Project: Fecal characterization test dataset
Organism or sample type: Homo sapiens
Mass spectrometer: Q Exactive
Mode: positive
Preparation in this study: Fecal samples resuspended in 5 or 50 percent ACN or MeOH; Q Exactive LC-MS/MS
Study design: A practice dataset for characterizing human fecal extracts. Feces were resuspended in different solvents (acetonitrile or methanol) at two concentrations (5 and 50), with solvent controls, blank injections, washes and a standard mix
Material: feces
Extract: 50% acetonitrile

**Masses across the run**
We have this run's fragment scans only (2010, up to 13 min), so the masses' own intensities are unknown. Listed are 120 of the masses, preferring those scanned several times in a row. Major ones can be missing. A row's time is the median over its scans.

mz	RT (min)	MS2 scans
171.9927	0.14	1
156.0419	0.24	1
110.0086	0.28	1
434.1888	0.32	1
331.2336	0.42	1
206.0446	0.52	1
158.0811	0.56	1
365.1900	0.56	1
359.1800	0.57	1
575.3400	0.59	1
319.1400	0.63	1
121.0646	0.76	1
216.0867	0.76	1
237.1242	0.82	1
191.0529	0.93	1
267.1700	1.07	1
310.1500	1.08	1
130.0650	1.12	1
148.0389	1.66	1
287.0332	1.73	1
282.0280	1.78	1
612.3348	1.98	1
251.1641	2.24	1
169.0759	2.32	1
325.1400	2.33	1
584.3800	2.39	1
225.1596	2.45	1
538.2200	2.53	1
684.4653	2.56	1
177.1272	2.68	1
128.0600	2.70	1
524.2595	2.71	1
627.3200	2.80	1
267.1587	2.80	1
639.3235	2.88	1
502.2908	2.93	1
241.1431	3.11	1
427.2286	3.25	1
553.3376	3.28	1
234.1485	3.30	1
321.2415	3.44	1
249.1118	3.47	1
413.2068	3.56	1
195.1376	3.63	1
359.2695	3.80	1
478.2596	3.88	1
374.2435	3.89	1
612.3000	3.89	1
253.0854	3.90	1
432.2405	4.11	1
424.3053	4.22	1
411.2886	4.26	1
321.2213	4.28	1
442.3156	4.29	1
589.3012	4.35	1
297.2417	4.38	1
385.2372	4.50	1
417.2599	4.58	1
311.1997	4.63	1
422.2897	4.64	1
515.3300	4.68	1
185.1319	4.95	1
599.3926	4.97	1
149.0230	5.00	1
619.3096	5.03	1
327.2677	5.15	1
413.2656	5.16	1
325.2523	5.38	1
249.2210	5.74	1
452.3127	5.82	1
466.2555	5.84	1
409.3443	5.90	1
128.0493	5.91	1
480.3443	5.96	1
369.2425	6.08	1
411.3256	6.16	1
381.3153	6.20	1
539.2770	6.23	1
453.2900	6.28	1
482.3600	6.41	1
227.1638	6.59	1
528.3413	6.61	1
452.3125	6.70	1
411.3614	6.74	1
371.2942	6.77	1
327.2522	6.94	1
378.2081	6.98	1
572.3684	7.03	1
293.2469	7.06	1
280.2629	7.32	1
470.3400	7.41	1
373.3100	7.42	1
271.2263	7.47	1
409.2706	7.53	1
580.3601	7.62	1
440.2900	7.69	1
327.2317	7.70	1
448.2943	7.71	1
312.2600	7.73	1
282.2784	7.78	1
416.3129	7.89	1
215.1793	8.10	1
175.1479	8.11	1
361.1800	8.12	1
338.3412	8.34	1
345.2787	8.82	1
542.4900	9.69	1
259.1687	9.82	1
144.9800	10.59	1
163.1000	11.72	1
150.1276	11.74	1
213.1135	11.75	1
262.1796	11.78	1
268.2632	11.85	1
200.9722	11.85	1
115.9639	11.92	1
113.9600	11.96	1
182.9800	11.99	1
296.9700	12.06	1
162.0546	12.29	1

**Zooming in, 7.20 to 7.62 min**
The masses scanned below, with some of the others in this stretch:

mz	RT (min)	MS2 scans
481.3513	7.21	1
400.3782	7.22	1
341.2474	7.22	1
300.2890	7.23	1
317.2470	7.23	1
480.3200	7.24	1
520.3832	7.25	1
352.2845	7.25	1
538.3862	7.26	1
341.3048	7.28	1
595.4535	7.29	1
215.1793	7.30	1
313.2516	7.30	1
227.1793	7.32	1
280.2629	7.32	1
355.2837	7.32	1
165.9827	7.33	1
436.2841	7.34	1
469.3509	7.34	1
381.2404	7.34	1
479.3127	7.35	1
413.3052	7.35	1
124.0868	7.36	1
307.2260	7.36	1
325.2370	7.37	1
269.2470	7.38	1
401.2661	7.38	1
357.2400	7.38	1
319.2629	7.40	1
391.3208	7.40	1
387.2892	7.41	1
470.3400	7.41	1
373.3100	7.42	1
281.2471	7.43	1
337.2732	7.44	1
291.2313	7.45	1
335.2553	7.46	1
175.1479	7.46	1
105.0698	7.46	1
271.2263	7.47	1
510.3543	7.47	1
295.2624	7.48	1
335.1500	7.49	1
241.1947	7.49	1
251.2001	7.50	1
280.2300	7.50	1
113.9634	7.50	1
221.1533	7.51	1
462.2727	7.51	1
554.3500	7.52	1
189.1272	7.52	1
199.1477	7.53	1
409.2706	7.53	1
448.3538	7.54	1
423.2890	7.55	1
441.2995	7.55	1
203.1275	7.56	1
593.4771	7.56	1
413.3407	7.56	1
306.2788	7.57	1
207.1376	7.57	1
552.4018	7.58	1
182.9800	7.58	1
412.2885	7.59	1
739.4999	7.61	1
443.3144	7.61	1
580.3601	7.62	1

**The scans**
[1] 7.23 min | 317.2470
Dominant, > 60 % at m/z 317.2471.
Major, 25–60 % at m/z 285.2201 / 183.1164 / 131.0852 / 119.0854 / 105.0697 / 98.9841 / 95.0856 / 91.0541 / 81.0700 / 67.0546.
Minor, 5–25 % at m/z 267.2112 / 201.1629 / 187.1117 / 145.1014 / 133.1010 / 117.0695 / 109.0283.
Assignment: Composition C21H33O2+; not identified further.
Assigned peaks:
  317.2471: C21H33O2+ (precursor)
  285.2201: C20H29O+ (CH4O lost)
  267.2112: C20H27+
  201.1629: C15H21+
  187.1117: C13H15O+
  145.1014: C11H13+
  133.1010: C10H13+
  131.0852: C10H11+
  119.0854: C9H11+
  117.0695: C9H9+
  109.0283: C6H5O2+
  105.0697: C8H9+
  95.0856: C7H11+
  91.0541: C7H7+
  81.0700: C6H9+
  67.0546: C5H7+

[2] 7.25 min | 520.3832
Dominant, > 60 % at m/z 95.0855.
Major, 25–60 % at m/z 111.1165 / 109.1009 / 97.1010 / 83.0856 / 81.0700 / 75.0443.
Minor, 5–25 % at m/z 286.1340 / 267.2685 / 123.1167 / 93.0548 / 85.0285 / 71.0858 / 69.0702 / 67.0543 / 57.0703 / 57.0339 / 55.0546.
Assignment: Candidate ion formulas, none certain: C27H54NO8+ 0.80. If C27H54NO8+: assigned product ions: 267.2685 C18H35O+, 123.1167 C9H15+, 111.1165 C8H15+, 109.1009 C8H13+, 97.1010 C7H13+, 95.0855 C7H11+, 93.0548 C3H9O3+, 85.0285 C4H5O2+, 83.0856 C6H11+, 81.0700 C6H9+, 75.0443 C3H7O2+, 71.0858 C5H11+, 69.0702 C5H9+, 67.0543 C5H7+, 57.0703 C4H9+, 57.0339 C3H5O+, 55.0546 C4H7+. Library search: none.

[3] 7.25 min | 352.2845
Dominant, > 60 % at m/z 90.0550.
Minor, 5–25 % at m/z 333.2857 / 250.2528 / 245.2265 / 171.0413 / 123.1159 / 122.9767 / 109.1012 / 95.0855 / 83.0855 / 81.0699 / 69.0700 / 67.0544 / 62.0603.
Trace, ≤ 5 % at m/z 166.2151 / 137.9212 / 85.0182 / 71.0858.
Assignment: [M+H]+ of C21H37NO3. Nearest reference: FA 18:2 amide of alanine; the fit is partial. Compound class: N-acyl amide.
Assigned peaks:
  245.2265: C18H29+
  123.1159: C9H15+
  109.1012: C8H13+
  95.0855: C7H11+
  90.0550: C3H8NO2+
  83.0855: C6H11+
  81.0699: C6H9+
  71.0858: C5H11+
  69.0700: C5H9+
  67.0544: C5H7+
  62.0603: C2H8NO+

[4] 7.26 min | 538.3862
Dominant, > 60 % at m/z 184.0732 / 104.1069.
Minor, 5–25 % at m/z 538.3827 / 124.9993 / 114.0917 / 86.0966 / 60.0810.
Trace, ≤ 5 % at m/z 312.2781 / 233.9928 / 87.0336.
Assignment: lysophosphatidylcholine; LPC 19:0; C27H56NO7P; [M+H]+.
Assigned peaks:
  538.3827: C27H57NO7P+ (precursor)
  184.0732: C5H15NO4P+
  124.9993: C2H6O4P+
  114.0917: C6H12NO+
  104.1069: C5H14NO+
  86.0966: C5H12N+
  60.0810: C3H10N+

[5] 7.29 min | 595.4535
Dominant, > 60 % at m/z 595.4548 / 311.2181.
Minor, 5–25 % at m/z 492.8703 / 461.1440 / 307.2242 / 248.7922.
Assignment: Candidate ion formulas, none certain: C33H64NaO7+ 0.24. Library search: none.

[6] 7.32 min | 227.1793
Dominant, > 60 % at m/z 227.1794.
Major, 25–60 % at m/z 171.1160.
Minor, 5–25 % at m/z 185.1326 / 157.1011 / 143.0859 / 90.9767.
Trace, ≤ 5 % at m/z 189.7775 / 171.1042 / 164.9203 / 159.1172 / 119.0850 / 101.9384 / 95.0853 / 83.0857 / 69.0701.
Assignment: Composition C17H23+; not identified further. Possibly formed in the source.
Assigned peaks:
  227.1794: C17H23+ (precursor)
  185.1326: C14H17+ (C3H6 lost)
  171.1160: C13H15+ (C4H8 lost)
  159.1172: C12H15+ (C5H8 lost)
  157.1011: C12H13+ (C5H10 lost)
  143.0859: C11H11+ (C6H12 lost)
  119.0850: C9H11+
  95.0853: C7H11+
  83.0857: C6H11+
  69.0701: C5H9+

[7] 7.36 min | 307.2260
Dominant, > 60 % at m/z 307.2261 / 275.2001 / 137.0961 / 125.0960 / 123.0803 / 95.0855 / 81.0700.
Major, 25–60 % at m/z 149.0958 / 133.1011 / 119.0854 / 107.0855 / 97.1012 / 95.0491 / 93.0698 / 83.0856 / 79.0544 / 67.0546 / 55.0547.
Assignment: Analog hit: FA 18:3;O2 | [M+H-H2O]+ | delta +14.0157 | +CH2. That gives C19H31O3+. Likely change: one more CH2 (methylated form or homolog). Treat the relationship as a lead only.
Assigned peaks:
  307.2261: C19H31O3+ (precursor)
  275.2001: C18H27O2+ (CH4O lost)
  149.0958: C10H13O+
  137.0961: C9H13O+
  133.1011: C10H13+
  125.0960: C8H13O+
  123.0803: C8H11O+
  119.0854: C9H11+
  107.0855: C8H11+
  97.1012: C7H13+
  95.0855: C7H11+
  95.0491: C6H7O+
  93.0698: C7H9+
  83.0856: C6H11+
  81.0700: C6H9+
  79.0544: C6H7+
  67.0546: C5H7+
  55.0547: C4H7+

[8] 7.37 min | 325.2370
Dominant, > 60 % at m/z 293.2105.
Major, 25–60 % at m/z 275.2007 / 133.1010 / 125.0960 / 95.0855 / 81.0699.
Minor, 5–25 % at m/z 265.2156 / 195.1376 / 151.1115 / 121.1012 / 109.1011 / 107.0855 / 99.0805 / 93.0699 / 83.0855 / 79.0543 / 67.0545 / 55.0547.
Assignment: C19H33O4+; most likely C19H32O4 as [M+H]+. No structure assigned.
Assigned peaks:
  293.2105: C18H29O3+ (CH4O lost)
  275.2007: C18H27O2+
  265.2156: C17H29O2+ (C2H4O2 lost)
  195.1376: C12H19O2+
  151.1115: C10H15O+
  133.1010: C10H13+
  125.0960: C8H13O+
  121.1012: C9H13+
  109.1011: C8H13+
  107.0855: C8H11+
  99.0805: C6H11O+
  95.0855: C7H11+
  93.0699: C7H9+
  83.0855: C6H11+
  81.0699: C6H9+
  79.0543: C6H7+
  67.0545: C5H7+
  55.0547: C4H7+

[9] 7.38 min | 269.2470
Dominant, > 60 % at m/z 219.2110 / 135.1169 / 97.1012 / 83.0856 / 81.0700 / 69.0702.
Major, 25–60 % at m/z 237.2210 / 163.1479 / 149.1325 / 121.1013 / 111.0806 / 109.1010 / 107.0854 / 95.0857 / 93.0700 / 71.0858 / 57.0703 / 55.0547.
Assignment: Composition C17H33O2+; not identified further. Likely class: Fatty Acyls.
Possible structures for C17H34O3 [M+H-H2O]+ (probability):
  methyl 7-hydroxyhexadecanoate, CCCCCCCCCC(O)CCCCCC(=O)OC, p=0.07
  methyl 10-hydroxyhexadecanoate, CCCCCCC(O)CCCCCCCCC(=O)OC, p=0.07
  methyl 8-hydroxyhexadecanoate, CCCCCCCCC(O)CCCCCCC(=O)OC, p=0.06
  methyl 6-hydroxyhexadecanoate, CCCCCCCCCCC(O)CCCCC(=O)OC, p=0.05
  methyl 9-hydroxyhexadecanoate, CCCCCCCC(O)CCCCCCCC(=O)OC, p=0.03
  not listed, p=0.72
Assigned peaks:
  237.2210: C16H29O+ (CH4O lost)
  219.2110: C16H27+
  135.1169: C10H15+
  121.1013: C9H13+
  111.0806: C7H11O+
  109.1010: C8H13+
  107.0854: C8H11+
  97.1012: C7H13+
  95.0857: C7H11+
  93.0700: C7H9+
  83.0856: C6H11+
  81.0700: C6H9+
  71.0858: C5H11+
  69.0702: C5H9+
  57.0703: C4H9+
  55.0547: C4H7+

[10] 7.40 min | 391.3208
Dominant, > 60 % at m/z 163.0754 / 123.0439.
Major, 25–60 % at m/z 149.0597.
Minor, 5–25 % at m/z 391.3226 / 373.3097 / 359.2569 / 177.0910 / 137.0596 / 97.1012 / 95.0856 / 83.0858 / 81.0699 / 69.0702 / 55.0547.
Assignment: Composition C25H43O3+; not identified further. Likely class: Fatty Acyls.
Possible structures for C25H42O3 [M+H]+ (probability):
  1-(3,5-dihydroxyphenyl)nonadecan-2-one, CCCCCCCCCCCCCCCCCC(=O)Cc1cc(O)cc(O)c1, p=0.10
  OCCCCCCCCCCC=CCCCCCCCc1cc(O)cc(O)c1 (in silico), p=0.03
  not listed, p=0.87
Assigned peaks:
  391.3226: C25H43O3+ (precursor)
  373.3097: C25H41O2+ (H2O lost)
  177.0910: C11H13O2+
  163.0754: C10H11O2+
  149.0597: C9H9O2+
  137.0596: C8H9O2+
  123.0439: C7H7O2+
  97.1012: C7H13+
  95.0856: C7H11+
  83.0858: C6H11+
  81.0699: C6H9+
  69.0702: C5H9+
  55.0547: C4H7+

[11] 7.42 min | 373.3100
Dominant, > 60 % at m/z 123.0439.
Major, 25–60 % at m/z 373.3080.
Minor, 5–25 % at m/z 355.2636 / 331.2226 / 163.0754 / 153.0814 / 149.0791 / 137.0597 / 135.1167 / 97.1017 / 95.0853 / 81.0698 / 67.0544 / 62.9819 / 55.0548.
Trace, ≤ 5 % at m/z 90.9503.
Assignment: Composition C25H41O2+; not identified further. This ion alone may not settle the call.
Assigned peaks:
  373.3080: C25H41O2+ (precursor)
  163.0754: C10H11O2+
  137.0597: C8H9O2+
  135.1167: C10H15+
  123.0439: C7H7O2+
  97.1017: C7H13+
  95.0853: C7H11+
  81.0698: C6H9+
  67.0544: C5H7+
  55.0548: C4H7+

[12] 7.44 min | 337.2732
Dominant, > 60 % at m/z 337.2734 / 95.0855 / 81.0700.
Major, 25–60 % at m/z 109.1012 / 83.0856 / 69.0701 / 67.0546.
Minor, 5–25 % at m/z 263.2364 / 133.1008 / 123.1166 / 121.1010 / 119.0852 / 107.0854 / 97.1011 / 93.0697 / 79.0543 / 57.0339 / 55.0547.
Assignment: Composition C21H37O3+; not identified further.
Assigned peaks:
  337.2734: C21H37O3+ (precursor)
  263.2364: C18H31O+ (C3H6O2 lost)
  133.1008: C10H13+
  123.1166: C9H15+
  121.1010: C9H13+
  119.0852: C9H11+
  109.1012: C8H13+
  107.0854: C8H11+
  97.1011: C7H13+
  95.0855: C7H11+
  93.0697: C7H9+
  83.0856: C6H11+
  81.0700: C6H9+
  79.0543: C6H7+
  69.0701: C5H9+
  67.0546: C5H7+
  57.0339: C3H5O+
  55.0547: C4H7+

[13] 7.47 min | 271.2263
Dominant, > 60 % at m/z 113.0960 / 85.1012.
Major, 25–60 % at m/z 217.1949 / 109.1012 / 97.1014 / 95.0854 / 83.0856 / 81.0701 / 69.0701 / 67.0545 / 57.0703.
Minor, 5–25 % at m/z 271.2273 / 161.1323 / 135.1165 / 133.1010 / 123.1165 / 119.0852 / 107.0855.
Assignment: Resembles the [M+H-H2O]+ spectrum of 9,10-Dihydroxystearic acid (CCCCCCCCC(O)C(O)CCCCCCCC(=O)O, m/z 299.2581); the precursor differs by -C2H4. That gives C16H31O3+. The formula is firmer than the structure.
Assigned peaks:
  271.2273: C16H31O3+ (precursor)
  217.1949: C16H25+ (3 H2O lost)
  133.1010: C10H13+
  123.1165: C9H15+
  119.0852: C9H11+
  113.0960: C7H13O+
  109.1012: C8H13+
  97.1014: C7H13+
  95.0854: C7H11+
  85.1012: C6H13+
  83.0856: C6H11+
  81.0701: C6H9+
  69.0701: C5H9+
  67.0545: C5H7+
  57.0703: C4H9+

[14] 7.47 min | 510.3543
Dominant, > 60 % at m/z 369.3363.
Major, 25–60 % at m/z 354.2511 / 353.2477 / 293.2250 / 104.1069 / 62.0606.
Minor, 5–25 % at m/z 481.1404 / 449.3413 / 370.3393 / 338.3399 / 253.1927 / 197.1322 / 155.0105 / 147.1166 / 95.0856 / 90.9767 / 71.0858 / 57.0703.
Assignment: Lipid: LPE 20:0 (C25H52NO7P, [M+H]+).
Assigned peaks:
  369.3363: C23H45O3+
  293.2250: C15H34O3P+
  253.1927: C12H30O3P+
  197.1322: C15H17+
  155.0105: C3H8O5P+
  147.1166: C11H15+
  95.0856: C7H11+
  71.0858: C5H11+
  62.0606: C2H8NO+
  57.0703: C4H9+

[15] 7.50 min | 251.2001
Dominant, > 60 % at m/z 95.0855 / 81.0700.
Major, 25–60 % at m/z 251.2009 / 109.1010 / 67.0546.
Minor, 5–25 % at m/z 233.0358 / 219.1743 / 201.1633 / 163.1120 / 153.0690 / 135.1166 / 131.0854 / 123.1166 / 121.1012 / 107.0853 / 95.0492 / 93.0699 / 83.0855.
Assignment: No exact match. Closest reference: FA 18:2;O methyl ester ([M+H-H2O]+ 293.2475), shifted by -42.0470 (-C3H6). Ion formula C16H27O2+. The formula is firmer than the structure.
Assigned peaks:
  251.2009: C16H27O2+ (precursor)
  219.1743: C15H23O+ (CH4O lost)
  201.1633: C15H21+
  163.1120: C11H15O+ (C5H12O lost)
  135.1166: C10H15+
  131.0854: C10H11+
  123.1166: C9H15+
  121.1012: C9H13+
  109.1010: C8H13+
  107.0853: C8H11+
  95.0855: C7H11+
  93.0699: C7H9+
  83.0855: C6H11+
  81.0700: C6H9+
  67.0546: C5H7+

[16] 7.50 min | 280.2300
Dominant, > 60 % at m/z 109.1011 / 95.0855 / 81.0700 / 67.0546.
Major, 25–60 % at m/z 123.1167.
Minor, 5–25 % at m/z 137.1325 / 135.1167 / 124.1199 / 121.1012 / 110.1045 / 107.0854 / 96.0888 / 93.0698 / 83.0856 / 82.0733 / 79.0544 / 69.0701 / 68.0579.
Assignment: Fragments with one fitting formula: 79.0544 C6H7+, 69.0701 C5H9+, 67.0546 C5H7+. No formula scored well. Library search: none.

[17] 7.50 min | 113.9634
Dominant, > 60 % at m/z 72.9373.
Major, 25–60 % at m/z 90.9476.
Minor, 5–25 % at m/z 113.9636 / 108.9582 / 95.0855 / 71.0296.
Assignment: Probably not a sample metabolite as such: iron adduct ion, FeC2H4NO+.

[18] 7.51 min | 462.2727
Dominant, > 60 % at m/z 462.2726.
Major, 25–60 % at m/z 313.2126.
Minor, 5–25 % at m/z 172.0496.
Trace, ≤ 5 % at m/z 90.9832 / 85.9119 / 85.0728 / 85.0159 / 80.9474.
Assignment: Tentative composition C26H37N3NaO3+. This ion alone may not settle the call.

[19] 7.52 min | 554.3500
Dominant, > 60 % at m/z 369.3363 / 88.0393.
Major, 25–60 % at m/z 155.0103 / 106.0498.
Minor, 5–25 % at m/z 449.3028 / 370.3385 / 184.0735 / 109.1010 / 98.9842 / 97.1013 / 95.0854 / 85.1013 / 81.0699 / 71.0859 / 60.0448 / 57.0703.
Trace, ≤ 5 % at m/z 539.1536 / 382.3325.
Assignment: Fragments with one fitting formula: 109.1010 C8H13+, 106.0498 C3H8NO3+, 97.1013 C7H13+, 95.0854 C7H11+, 88.0393 C3H6NO2+, 85.1013 C6H13+, 81.0699 C6H9+, 71.0859 C5H11+, 60.0448 C2H6NO+, 57.0703 C4H9+. No formula scored well. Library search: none.

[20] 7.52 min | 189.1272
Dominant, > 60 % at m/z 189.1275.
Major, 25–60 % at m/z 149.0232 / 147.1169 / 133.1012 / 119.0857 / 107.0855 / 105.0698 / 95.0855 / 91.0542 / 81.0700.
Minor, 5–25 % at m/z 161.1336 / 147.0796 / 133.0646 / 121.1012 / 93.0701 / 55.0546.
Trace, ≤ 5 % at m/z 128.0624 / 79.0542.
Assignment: Composition C13H17O+; not identified further.
Assigned peaks:
  189.1275: C13H17O+ (precursor)
  147.1169: C11H15+ (C2H2O lost)
  147.0796: C10H11O+ (C3H6 lost)
  133.1012: C10H13+ (C3H4O lost)
  133.0646: C9H9O+ (C4H8 lost)
  121.1012: C9H13+ (C4H4O lost)
  119.0857: C9H11+ (C4H6O lost)
  107.0855: C8H11+ (C5H6O lost)
  105.0698: C8H9+ (C5H8O lost)
  95.0855: C7H11+ (C6H6O lost)
  93.0701: C7H9+ (C6H8O lost)
  91.0542: C7H7+ (C6H10O lost)
  81.0700: C6H9+
  79.0542: C6H7+
  55.0546: C4H7+

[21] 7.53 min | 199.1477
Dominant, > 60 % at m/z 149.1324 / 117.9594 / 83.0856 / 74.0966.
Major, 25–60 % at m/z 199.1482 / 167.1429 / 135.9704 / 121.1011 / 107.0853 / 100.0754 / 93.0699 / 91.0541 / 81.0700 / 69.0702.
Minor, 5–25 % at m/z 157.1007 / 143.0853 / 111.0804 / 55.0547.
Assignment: Composition C15H19+; not identified further.
Assigned peaks:
  199.1482: C15H19+ (precursor)
  157.1007: C12H13+ (C3H6 lost)
  149.1324: C11H17+ (C4H2 lost)
  143.0853: C11H11+ (C4H8 lost)
  121.1011: C9H13+ (C6H6 lost)
  107.0853: C8H11+ (C7H8 lost)
  93.0699: C7H9+
  91.0541: C7H7+
  83.0856: C6H11+
  81.0700: C6H9+
  69.0702: C5H9+
  55.0547: C4H7+

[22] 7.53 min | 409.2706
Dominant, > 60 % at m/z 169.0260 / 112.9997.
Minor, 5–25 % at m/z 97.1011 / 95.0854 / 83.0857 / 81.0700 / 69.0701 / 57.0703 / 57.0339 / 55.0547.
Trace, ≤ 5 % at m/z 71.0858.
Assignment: C20H42O6P+; most likely C20H41O6P as [M+H]+. No structure assigned.
Possible structures for C20H41O6P [M+H]+ (probability):
  CCCCCCCCCCCCCCCC1OCC(COP(=O)(O)OC)O1 (in silico), p=0.19
  not listed, p=0.81
Assigned peaks:
  169.0260: C4H10O5P+
  112.9997: CH6O4P+
  97.1011: C7H13+
  95.0854: C7H11+
  83.0857: C6H11+
  81.0700: C6H9+
  71.0858: C5H11+
  69.0701: C5H9+
  57.0703: C4H9+
  57.0339: C3H5O+
  55.0547: C4H7+

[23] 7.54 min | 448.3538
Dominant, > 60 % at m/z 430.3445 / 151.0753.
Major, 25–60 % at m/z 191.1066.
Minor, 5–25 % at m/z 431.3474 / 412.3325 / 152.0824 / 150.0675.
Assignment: Losses from the precursor: H2O to 430.3445, 2 H2O to 412.3325. Candidate ion formulas, none certain: C26H46N3O3+ 0.72. If right, neutral C26H45N3O3, [M+H]+. If C26H46N3O3+: fragments: 430.3445 C26H44N3O2+, 412.3325 C26H42N3O+, 191.1066 C12H15O2+, 152.0824 C7H10N3O+, 151.0753 C9H11O2+. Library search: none.

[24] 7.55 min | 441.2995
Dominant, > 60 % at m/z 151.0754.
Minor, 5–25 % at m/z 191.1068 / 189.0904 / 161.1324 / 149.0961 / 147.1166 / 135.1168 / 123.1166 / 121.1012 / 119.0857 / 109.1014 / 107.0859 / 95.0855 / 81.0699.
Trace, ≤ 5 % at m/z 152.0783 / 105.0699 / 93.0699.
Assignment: [M+H]+ of C28H40O4; a weak lead is 13'-carboxy-gamma-tocotrienol, CC(=CCCC(C)=CCCC1(C)CCc2cc(O)c(C)c(C)c2O1)CCC=C(C)C(=O)O or something close to it. Likely class: Prenol lipids.
Possible structures for C28H40O4 [M+H]+ (probability):
  13'-carboxy-gamma-tocotrienol, CC(=CCCC(C)=CCCC1(C)CCc2cc(O)c(C)c(C)c2O1)CCC=C(C)C(=O)O, p=0.41
  CC(=CCCC(C)=CCCC1(C)CCc2c(C)c(O)cc(C)c2O1)CCC=C(C)C(=O)O, p=0.05
  not listed, p=0.54
Assigned peaks:
  191.1068: C12H15O2+
  189.0904: C12H13O2+
  161.1324: C12H17+
  151.0754: C9H11O2+
  149.0961: C10H13O+
  147.1166: C11H15+
  135.1168: C10H15+
  123.1166: C9H15+
  121.1012: C9H13+
  119.0857: C9H11+
  109.1014: C8H13+
  107.0859: C8H11+
  105.0699: C8H9+
  95.0855: C7H11+
  93.0699: C7H9+
  81.0699: C6H9+

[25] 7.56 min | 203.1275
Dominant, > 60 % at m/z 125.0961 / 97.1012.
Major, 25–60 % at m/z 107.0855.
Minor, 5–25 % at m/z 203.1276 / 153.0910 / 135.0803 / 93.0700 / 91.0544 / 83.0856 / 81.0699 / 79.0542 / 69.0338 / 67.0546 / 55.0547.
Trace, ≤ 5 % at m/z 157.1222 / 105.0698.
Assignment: Tentatively COC(=O)CCCCCCCC(=O)O (C10H18O4, [M+H]+).
Possible structures for C10H18O4 [M+H]+ (probability):
  COC(=O)CCCCCCCC(=O)O, p=0.66
  Sebacic acid, O=C(O)CCCCCCCCC(=O)O, p=0.09
  not listed, p=0.25
Assigned peaks:
  203.1276: C10H19O4+ (precursor)
  157.1222: C9H17O2+ (CH2O2 lost)
  153.0910: C9H13O2+
  135.0803: C9H11O+
  125.0961: C8H13O+ (C2H6O3 lost)
  107.0855: C8H11+
  105.0698: C8H9+
  97.1012: C7H13+
  93.0700: C7H9+
  91.0544: C7H7+
  83.0856: C6H11+
  81.0699: C6H9+
  79.0542: C6H7+
  69.0338: C4H5O+
  67.0546: C5H7+
  55.0547: C4H7+

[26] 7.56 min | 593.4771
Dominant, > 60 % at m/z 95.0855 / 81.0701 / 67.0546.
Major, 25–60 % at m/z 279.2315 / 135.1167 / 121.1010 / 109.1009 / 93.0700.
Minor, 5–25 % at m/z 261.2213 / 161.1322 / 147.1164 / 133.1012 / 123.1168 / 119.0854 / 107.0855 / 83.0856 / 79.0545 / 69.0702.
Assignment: Composition C36H65O6+; not identified further. Likely class: Fatty Acyls.
Assigned peaks:
  279.2315: C18H31O2+
  261.2213: C18H29O+
  161.1322: C12H17+
  147.1164: C11H15+
  135.1167: C10H15+
  133.1012: C10H13+
  123.1168: C9H15+
  121.1010: C9H13+
  119.0854: C9H11+
  109.1009: C8H13+
  107.0855: C8H11+
  95.0855: C7H11+
  93.0700: C7H9+
  83.0856: C6H11+
  81.0701: C6H9+
  79.0545: C6H7+
  69.0702: C5H9+
  67.0546: C5H7+

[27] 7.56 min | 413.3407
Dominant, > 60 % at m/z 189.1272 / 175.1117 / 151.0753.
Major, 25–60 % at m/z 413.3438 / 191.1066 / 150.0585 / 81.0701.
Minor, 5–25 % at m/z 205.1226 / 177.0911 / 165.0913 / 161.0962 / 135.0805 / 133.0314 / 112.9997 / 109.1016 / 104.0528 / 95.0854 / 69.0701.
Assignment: [M+H]+ of C28H44O2; a weak lead is CC(C)=CCCC(C)CCCC(C)=CCCC1(C)CCc2cc(O)c(C)c(C)c2O1 or something close to it. Likely class: Prenol lipids.
Possible structures for C28H44O2 [M+H]+ (probability):
  CC(C)=CCCC(C)CCCC(C)=CCCC1(C)CCc2cc(O)c(C)c(C)c2O1, p=0.36
  CC(=CCCC1(C)CCc2c(C)c(O)cc(C)c2O1)CCC=C(C)CCCC(C)C, p=0.21
  C=CC(C(C)CCC=C(C)CCCC(C)C)C1(C)CCc2c(C)c(O)cc(C)c2O1, p=0.05
  not listed, p=0.38
Assigned peaks:
  413.3438: C28H45O2+ (precursor)
  205.1226: C13H17O2+
  191.1066: C12H15O2+
  189.1272: C13H17O+
  177.0911: C11H13O2+
  175.1117: C12H15O+
  165.0913: C10H13O2+
  161.0962: C11H13O+
  151.0753: C9H11O2+
  135.0805: C9H11O+
  109.1016: C8H13+
  95.0854: C7H11+
  81.0701: C6H9+
  69.0701: C5H9+

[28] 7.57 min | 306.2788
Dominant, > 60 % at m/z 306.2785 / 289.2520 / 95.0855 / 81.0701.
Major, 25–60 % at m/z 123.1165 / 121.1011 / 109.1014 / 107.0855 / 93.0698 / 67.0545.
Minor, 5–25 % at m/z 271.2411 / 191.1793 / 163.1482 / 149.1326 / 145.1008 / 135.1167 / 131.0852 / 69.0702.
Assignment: Composition C20H36NO+; not identified further.
Assigned peaks:
  306.2785: C20H36NO+ (precursor)
  289.2520: C20H33O+ (NH3 lost)
  271.2411: C20H31+ (H2O + NH3 lost)
  191.1793: C14H23+
  163.1482: C12H19+
  149.1326: C11H17+
  145.1008: C11H13+
  135.1167: C10H15+
  131.0852: C10H11+
  123.1165: C9H15+
  121.1011: C9H13+
  109.1014: C8H13+
  107.0855: C8H11+
  95.0855: C7H11+
  93.0698: C7H9+
  81.0701: C6H9+
  69.0702: C5H9+
  67.0545: C5H7+

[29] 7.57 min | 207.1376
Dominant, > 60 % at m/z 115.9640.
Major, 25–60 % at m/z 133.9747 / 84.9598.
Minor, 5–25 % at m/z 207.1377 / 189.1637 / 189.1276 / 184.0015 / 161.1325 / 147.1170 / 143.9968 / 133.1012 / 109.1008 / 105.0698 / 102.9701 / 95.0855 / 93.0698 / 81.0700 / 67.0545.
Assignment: Tentative composition C13H19O2+. Some main peaks are unassigned, so the spectrum may be mixed.

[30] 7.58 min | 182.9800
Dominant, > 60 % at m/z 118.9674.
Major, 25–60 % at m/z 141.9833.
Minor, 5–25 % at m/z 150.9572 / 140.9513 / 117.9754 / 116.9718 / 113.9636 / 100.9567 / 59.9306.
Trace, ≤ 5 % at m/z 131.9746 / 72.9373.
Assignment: Reads as inorganic or metal-containing ion.

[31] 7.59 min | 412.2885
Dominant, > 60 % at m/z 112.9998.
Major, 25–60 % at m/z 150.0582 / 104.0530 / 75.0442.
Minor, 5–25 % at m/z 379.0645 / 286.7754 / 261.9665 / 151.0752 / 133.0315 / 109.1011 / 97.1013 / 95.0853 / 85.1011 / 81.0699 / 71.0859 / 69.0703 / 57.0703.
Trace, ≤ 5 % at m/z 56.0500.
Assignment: Tentative composition C23H42NO3S+. The call may need more than this one scan.
Assigned peaks:
  151.0752: C9H11O2+
  150.0582: C5H12NO2S+
  133.0315: C5H9O2S+
  109.1011: C8H13+
  104.0530: C4H10NS+
  97.1013: C7H13+
  95.0853: C7H11+
  85.1011: C6H13+
  81.0699: C6H9+
  75.0442: C3H7O2+
  71.0859: C5H11+
  69.0703: C5H9+
  57.0703: C4H9+
  56.0500: C3H6N+

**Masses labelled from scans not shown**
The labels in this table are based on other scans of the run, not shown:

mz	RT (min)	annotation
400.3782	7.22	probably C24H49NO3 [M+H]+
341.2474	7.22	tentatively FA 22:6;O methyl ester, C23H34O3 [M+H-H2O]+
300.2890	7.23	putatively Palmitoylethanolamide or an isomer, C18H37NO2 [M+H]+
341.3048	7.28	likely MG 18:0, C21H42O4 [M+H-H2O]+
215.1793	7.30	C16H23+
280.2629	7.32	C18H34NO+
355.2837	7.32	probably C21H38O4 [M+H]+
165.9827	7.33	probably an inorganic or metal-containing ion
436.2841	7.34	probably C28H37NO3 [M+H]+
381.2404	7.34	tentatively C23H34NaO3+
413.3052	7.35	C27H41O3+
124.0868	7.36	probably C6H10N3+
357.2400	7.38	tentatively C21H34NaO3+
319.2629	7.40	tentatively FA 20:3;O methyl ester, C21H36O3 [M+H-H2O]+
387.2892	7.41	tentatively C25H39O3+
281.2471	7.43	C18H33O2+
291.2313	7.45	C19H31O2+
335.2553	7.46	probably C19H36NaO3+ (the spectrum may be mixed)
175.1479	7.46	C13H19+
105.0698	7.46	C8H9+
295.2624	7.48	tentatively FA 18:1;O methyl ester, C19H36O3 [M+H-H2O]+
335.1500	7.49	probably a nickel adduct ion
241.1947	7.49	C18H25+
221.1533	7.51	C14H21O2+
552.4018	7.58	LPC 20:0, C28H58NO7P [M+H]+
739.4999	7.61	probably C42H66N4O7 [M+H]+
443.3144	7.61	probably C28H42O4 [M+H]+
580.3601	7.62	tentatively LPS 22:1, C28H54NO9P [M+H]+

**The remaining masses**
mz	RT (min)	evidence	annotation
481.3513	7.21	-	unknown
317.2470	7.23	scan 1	C21H33O2+
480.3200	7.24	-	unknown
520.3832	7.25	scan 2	unknown
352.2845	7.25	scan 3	tentatively FA 18:2 amide of alanine or an isomer, C21H37NO3 [M+H]+
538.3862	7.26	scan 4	LPC 19:0, C27H56NO7P [M+H]+
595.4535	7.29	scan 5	unknown
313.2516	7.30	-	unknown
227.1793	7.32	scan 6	C17H23+
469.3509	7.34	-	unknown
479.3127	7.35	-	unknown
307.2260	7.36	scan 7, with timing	probably [M+H-H2O]+ of the molecule that gives 325.2370 (C19H32O4)
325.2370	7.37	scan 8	probably C19H32O4 [M+H]+
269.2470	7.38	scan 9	C17H33O2+
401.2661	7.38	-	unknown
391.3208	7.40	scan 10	C25H43O3+
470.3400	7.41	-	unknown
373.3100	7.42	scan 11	probably C25H41O2+
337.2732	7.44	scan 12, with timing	probably [M+H]+ of the molecule that gives 319.2629 (tentatively FA 20:3;O methyl ester)
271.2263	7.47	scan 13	C16H31O3+
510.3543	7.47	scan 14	LPE 20:0, C25H52NO7P [M+H]+
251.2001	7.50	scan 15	C16H27O2+
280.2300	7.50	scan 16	unknown
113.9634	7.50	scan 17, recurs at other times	probably an iron adduct ion (perhaps background, or a peak's tail)
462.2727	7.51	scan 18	tentatively C26H37N3NaO3+
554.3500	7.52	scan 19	unknown
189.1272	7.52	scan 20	C13H17O+
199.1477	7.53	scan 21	C15H19+
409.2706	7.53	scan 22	probably C20H41O6P [M+H]+
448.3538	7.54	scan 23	unknown
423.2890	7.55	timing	probably [M+H-H2O]+ of the molecule that gives 441.2995 (tentatively 13'-carboxy-gamma-tocotrienol or an isomer)
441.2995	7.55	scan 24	tentatively 13'-carboxy-gamma-tocotrienol or an isomer, C28H40O4 [M+H]+
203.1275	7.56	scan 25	tentatively COC(=O)CCCCCCCC(=O)O, C10H18O4 [M+H]+
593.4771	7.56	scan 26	C36H65O6+
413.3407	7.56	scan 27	tentatively CC(C)=CCCC(C)CCCC(C)=CCCC1(C)CCc2cc(O)c(C)c(C)c2O1 or an isomer, C28H44O2 [M+H]+
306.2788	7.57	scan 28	C20H36NO+
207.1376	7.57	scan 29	tentatively C13H19O2+ (the spectrum may be mixed)
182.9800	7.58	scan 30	probably an inorganic or metal-containing ion
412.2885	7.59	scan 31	tentatively C23H42NO3S+

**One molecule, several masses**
- At 7.37 min, 2 masses probably come from one molecule, C19H32O4: 325.2370 [M+H]+ and 307.2260 [M+H-H2O]+.
- At 7.40 min, 2 masses probably come from one molecule, tentatively FA 20:3;O methyl ester (C21H36O3): 319.2629 [M+H-H2O]+ and 337.2732 [M+H]+.
- At 7.55 min, 2 masses probably come from one molecule, tentatively 13'-carboxy-gamma-tocotrienol or an isomer (C28H40O4): 441.2995 [M+H]+ and 423.2890 [M+H-H2O]+.